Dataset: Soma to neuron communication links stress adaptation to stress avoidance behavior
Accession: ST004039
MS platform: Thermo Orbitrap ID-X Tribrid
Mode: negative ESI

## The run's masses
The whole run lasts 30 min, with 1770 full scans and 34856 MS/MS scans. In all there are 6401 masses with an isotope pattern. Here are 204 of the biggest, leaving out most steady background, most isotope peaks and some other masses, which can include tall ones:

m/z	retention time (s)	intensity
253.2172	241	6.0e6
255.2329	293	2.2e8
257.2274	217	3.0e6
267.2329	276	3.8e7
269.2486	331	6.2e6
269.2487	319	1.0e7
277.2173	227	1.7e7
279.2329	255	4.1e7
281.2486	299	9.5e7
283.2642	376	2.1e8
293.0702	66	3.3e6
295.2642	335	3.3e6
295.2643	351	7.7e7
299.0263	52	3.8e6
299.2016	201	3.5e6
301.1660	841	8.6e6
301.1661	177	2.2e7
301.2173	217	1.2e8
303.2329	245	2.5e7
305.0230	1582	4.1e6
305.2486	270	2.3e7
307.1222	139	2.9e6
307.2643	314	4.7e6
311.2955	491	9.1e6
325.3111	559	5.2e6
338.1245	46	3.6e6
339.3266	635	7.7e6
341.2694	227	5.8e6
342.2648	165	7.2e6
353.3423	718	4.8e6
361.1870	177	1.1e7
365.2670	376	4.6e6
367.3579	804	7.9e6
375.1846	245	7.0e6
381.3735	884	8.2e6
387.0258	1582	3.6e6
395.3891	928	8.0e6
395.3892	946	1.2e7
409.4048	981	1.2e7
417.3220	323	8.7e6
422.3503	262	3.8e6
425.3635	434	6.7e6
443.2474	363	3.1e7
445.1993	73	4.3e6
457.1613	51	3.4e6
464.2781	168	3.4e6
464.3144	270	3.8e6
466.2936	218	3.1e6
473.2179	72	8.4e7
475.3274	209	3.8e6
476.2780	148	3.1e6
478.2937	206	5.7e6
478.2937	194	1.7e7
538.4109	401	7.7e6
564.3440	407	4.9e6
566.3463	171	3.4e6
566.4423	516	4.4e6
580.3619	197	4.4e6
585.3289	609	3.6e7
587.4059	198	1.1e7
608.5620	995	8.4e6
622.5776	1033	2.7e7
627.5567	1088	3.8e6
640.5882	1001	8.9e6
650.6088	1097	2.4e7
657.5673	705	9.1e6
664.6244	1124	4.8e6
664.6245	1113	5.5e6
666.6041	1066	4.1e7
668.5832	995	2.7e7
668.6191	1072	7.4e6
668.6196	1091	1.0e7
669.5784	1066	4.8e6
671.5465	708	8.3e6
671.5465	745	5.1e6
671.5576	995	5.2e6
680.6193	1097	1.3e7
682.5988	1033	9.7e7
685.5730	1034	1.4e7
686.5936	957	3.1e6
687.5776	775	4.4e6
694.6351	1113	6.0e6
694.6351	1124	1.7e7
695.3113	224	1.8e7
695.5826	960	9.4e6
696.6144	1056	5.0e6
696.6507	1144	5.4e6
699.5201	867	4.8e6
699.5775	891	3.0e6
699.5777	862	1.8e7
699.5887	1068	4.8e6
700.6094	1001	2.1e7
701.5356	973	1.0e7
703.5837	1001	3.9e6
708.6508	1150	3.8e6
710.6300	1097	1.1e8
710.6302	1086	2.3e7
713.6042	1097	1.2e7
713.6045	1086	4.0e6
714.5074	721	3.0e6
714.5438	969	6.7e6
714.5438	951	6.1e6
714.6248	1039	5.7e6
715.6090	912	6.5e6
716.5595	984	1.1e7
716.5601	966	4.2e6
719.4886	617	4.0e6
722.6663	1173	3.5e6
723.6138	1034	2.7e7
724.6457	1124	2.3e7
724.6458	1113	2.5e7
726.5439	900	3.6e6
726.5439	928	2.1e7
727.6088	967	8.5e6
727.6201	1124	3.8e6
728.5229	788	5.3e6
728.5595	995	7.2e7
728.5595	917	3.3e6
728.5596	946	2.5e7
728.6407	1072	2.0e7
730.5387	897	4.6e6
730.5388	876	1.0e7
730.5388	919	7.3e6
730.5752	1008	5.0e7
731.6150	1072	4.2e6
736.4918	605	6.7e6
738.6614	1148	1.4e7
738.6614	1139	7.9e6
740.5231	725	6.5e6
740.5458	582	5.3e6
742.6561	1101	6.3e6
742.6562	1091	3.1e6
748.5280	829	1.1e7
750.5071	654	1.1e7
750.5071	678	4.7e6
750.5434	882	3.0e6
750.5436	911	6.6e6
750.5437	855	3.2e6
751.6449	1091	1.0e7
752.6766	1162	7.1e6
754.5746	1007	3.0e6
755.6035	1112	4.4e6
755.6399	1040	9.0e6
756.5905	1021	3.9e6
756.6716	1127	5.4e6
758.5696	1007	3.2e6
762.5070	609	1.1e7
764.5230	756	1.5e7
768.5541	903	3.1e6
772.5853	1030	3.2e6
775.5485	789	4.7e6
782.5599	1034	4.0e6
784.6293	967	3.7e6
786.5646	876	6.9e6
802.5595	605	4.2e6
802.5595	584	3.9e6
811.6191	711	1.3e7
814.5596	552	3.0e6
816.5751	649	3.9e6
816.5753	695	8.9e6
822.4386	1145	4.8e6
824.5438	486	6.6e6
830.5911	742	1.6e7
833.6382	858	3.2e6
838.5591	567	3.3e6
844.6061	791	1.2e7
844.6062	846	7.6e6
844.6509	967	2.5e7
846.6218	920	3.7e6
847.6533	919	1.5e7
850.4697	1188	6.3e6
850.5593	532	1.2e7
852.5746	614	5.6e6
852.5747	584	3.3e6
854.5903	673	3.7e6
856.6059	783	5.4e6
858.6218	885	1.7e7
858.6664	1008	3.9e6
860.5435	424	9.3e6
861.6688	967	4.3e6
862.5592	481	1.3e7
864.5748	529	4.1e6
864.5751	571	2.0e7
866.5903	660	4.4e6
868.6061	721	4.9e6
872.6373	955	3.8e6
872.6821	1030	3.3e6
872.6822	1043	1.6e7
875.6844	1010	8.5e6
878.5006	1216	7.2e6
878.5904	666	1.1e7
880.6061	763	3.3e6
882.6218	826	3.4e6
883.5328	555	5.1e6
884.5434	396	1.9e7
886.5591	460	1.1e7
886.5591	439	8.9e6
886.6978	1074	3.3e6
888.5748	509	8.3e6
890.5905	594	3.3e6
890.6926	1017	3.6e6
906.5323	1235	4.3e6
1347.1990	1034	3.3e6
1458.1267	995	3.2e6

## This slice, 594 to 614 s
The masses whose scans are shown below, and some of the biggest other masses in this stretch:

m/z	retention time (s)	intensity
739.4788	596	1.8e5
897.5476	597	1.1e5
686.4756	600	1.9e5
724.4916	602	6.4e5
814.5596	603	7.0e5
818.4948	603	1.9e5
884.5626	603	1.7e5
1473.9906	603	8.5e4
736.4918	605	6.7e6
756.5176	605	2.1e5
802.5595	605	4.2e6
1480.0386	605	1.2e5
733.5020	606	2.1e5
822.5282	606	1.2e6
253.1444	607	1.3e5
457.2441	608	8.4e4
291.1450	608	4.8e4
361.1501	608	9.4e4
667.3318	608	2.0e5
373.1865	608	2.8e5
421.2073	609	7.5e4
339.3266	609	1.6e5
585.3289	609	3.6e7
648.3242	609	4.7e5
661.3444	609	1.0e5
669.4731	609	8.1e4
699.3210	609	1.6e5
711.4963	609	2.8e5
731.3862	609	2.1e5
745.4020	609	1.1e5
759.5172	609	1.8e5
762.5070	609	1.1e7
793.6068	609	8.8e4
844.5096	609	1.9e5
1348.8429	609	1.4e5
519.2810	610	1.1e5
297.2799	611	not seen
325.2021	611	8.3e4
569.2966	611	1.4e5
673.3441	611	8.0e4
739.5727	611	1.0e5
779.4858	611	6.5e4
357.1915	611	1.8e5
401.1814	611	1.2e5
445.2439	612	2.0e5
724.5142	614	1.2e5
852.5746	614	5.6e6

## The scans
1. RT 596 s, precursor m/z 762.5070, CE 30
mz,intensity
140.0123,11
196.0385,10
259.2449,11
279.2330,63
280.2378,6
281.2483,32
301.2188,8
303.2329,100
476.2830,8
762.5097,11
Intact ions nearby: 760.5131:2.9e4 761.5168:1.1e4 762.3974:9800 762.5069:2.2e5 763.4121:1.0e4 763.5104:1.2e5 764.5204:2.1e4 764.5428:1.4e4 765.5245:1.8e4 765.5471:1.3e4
PE 18:2_20:4, C43H74NO8P, [M-H]-; phosphatidylethanolamine by its class-specific fragments.
Peaks: 762.5097 C43H73NO8P- (precursor); 303.2329 C20H31O2-; 281.2483 C18H33O2-; 279.2330 C18H31O2-; 196.0385 C5H11NO5P-; 140.0123 C2H7NO4P-

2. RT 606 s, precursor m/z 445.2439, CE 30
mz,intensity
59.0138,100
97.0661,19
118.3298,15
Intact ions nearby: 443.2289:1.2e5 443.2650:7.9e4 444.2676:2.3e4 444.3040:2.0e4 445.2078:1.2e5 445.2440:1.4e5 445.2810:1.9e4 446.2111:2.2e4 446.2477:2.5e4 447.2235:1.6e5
Ion formula probably C22H37O9-. This scan alone may not settle the call. The spectrum may be mixed.
Peaks: 97.0661 C6H9O-; 59.0138 C2H3O2-

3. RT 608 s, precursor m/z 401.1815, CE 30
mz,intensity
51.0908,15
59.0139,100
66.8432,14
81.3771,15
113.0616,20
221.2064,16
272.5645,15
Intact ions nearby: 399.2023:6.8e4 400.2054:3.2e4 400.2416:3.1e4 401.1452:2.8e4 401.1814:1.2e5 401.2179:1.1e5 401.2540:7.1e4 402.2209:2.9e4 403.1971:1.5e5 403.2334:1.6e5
Ion formula probably C19H29O9-. The spectrum may be mixed.
Peaks: 113.0616 C6H9O2-; 59.0139 C2H3O2-

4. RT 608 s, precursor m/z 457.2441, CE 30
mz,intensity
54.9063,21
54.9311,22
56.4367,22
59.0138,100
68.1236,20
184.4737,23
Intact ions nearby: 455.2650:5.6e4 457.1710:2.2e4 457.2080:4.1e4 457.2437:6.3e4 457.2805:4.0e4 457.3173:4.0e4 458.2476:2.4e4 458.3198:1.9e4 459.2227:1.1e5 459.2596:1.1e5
Ion formula probably C23H37O9-. This scan alone may not settle the call. Much of the strong signal is not assigned to this ion. The spectrum may be mixed.

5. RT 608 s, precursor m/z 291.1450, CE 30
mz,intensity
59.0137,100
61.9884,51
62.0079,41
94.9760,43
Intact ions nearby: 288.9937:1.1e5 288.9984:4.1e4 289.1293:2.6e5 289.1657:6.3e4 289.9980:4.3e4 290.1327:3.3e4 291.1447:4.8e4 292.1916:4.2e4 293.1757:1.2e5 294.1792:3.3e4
Ion formula C13H23O7-; adduct and structure open. Another ion of the same compound would help confirm this. Much of the strong signal is not assigned to this ion.

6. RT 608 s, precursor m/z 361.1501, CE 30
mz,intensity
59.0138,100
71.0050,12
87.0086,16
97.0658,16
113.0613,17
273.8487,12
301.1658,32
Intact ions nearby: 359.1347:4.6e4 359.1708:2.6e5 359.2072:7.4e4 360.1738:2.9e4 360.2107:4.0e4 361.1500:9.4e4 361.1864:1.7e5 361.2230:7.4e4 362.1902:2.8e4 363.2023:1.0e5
Ion formula C16H25O9-; adduct and structure open. This scan alone may not settle the call. The spectrum may be mixed.
Peaks: 113.0613 C6H9O2-; 97.0658 C6H9O-; 87.0086 C3H3O3-; 59.0138 C2H3O2-

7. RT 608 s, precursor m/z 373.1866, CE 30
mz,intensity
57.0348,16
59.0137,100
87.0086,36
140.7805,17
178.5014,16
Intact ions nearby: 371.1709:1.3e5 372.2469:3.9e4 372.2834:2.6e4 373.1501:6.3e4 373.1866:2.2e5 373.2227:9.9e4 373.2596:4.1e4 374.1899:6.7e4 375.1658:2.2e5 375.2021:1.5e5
Ion formula C18H29O8-; adduct and structure open.
Peaks: 87.0086 C3H3O3-; 59.0137 C2H3O2-; 57.0348 C3H5O-

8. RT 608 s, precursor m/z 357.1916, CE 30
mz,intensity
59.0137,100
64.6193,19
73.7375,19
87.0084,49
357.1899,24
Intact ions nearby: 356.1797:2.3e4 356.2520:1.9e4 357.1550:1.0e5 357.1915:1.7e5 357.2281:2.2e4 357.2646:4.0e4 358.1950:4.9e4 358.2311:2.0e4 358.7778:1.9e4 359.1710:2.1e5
Ion formula C18H29O7-; adduct and structure open.
Peaks: 357.1899 C18H29O7- (precursor); 87.0084 C3H3O3-; 59.0137 C2H3O2-

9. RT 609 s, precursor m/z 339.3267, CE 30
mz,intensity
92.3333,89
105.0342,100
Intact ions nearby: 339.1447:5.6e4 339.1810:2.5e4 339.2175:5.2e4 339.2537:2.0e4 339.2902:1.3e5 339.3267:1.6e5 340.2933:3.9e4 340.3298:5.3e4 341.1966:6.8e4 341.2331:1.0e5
Ion formula probably C22H43O2-. This scan alone may not settle the call. The spectrum may be mixed.

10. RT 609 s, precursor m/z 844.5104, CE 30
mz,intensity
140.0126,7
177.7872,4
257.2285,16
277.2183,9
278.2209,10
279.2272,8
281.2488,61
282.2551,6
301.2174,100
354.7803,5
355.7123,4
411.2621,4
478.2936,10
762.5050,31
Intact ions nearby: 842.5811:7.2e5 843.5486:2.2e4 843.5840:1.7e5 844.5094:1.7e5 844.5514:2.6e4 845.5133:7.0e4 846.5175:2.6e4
This mass peaks at the same time as that of scan 1, and the two masses fit one molecule, C43H74NO8P, as [M-H]- there and [M-H+CH3COONa]- here. The ion is then C45H76NNaO10P-.
Peaks: 762.5050 C41H74NNaO8P- (loss of C4H2O2); 301.2174 C20H29O2-; 281.2488 C18H33O2-; 277.2183 C18H29O2-

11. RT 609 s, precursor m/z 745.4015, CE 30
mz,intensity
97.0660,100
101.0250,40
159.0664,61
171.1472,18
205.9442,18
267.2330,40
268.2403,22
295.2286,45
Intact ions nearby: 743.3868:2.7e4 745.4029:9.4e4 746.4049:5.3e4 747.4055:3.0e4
No confident formula. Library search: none.

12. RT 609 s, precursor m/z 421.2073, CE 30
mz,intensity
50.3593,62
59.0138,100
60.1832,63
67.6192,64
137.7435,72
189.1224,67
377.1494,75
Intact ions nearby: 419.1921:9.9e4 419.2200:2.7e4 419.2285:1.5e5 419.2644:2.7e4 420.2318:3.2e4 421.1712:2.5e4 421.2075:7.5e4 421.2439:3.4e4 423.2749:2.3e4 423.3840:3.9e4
Ion formula probably C19H33O10-. This scan alone may not settle the call. Much of the strong signal is not assigned to this ion.

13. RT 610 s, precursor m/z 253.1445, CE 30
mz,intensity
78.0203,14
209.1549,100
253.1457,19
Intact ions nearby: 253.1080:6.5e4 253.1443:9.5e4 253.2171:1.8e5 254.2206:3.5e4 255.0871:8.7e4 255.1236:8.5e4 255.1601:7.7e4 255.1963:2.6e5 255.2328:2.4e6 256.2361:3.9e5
Ion formula probably C14H21O4-. The spectrum may be mixed.
Peaks: 253.1457 C14H21O4- (precursor); 209.1549 C13H21O2- (loss of CO2)

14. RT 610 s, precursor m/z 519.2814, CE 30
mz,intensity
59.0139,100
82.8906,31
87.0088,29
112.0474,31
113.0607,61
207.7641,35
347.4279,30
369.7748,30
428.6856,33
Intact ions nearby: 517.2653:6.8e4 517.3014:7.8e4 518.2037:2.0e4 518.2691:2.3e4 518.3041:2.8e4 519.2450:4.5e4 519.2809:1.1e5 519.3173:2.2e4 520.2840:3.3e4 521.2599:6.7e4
Ion formula probably C25H43O11-. This scan alone may not settle the call.
Peaks: 113.0607 C6H9O2-; 87.0088 C3H3O3-; 59.0139 C2H3O2-

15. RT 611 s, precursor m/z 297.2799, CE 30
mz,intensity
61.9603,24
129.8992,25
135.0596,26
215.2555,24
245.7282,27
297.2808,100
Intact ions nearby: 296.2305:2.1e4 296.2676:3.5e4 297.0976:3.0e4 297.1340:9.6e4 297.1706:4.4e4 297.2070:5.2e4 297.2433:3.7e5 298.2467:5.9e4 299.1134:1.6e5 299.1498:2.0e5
Ion formula C19H37O2-; adduct and structure open. This scan alone may not settle the call.

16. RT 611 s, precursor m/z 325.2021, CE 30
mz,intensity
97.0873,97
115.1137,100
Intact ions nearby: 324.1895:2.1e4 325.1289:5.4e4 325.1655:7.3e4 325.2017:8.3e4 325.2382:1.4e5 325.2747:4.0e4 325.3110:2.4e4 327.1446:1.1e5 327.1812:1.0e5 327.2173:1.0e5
Ion formula probably C18H29O5-. Another ion of the same compound would help confirm this. The spectrum may be mixed.
Peaks: 115.1137 C7H15O-

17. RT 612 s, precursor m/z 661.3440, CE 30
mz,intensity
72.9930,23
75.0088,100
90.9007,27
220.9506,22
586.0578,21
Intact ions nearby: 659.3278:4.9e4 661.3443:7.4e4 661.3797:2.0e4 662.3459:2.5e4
No confident formula. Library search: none.

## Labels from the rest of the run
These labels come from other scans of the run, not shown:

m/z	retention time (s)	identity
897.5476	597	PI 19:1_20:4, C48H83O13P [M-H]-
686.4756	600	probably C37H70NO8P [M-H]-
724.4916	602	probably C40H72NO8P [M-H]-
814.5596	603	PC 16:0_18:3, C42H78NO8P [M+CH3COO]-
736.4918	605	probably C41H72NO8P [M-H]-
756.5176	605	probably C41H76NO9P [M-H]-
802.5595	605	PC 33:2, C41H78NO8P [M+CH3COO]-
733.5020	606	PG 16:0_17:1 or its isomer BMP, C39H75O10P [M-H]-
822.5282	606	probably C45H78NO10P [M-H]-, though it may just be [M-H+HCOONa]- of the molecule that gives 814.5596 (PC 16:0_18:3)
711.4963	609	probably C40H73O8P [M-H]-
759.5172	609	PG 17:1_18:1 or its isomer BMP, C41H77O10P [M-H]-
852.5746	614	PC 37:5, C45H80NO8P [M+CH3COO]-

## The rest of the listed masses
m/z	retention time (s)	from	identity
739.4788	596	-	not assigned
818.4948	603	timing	probably [M-H+CH3COONa]- of the molecule that gives 736.4918 (C41H72NO8P)
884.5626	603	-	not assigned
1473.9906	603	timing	probably [2M-H]- of the molecule that gives 736.4918 (C41H72NO8P)
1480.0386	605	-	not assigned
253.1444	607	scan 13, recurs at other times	tentatively C14H21O4- (the spectrum may be mixed) (perhaps background, or a peak's tail)
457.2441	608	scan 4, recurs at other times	tentatively C23H37O9- (the spectrum may be mixed) (perhaps background, or a peak's tail)
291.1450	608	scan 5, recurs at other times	probably C13H23O7- (the spectrum may be mixed) (perhaps background, or a peak's tail)
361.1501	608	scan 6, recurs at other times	probably C16H25O9- (the spectrum may be mixed) (perhaps background, or a peak's tail)
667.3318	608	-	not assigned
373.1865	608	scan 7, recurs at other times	C18H29O8- (perhaps background, or a peak's tail)
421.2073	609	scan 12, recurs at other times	tentatively C19H33O10- (the spectrum may be mixed) (perhaps background, or a peak's tail)
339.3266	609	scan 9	tentatively C22H43O2- (the spectrum may be mixed)
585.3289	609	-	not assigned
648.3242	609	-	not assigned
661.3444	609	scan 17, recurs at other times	not assigned (perhaps background, or a peak's tail)
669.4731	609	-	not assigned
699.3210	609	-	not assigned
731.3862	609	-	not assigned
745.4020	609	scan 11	not assigned
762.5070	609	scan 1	PE 18:2_20:4, C43H74NO8P [M-H]-
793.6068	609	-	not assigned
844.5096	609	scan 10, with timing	probably [M-H+CH3COONa]- of the molecule that gives 762.5070 (PE 18:2_20:4)
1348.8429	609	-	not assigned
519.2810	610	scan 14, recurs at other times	tentatively C25H43O11- (perhaps background, or a peak's tail)
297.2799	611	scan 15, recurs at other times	probably C19H37O2- (not in the survey scan, so doubtful) (perhaps background, or a peak's tail)
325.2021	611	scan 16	tentatively C18H29O5- (the spectrum may be mixed)
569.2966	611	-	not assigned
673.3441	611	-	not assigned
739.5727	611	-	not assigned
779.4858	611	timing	probably [M-H+HCOONa]- of the molecule that gives 711.4963 (C40H73O8P)
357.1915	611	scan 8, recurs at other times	C18H29O7- (perhaps background, or a peak's tail)
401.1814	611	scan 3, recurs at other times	tentatively C19H29O9- (the spectrum may be mixed) (perhaps background, or a peak's tail)
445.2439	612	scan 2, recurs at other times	tentatively C22H37O9- (the spectrum may be mixed) (perhaps background, or a peak's tail)
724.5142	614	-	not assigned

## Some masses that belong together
- At 605 s, 3 masses probably come from one molecule, C41H72NO8P: 736.4918 [M-H]-, 818.4948 [M-H+CH3COONa]- and 1473.9906 [2M-H]-.
- At 609 s, 2 masses probably come from one molecule, PE 18:2_20:4 (C43H74NO8P): 762.5070 [M-H]- and 844.5096 [M-H+CH3COONa]-.
- At 609 s, 2 masses probably come from one molecule, C40H73O8P: 711.4963 [M-H]- and 779.4858 [M-H+HCOONa]-.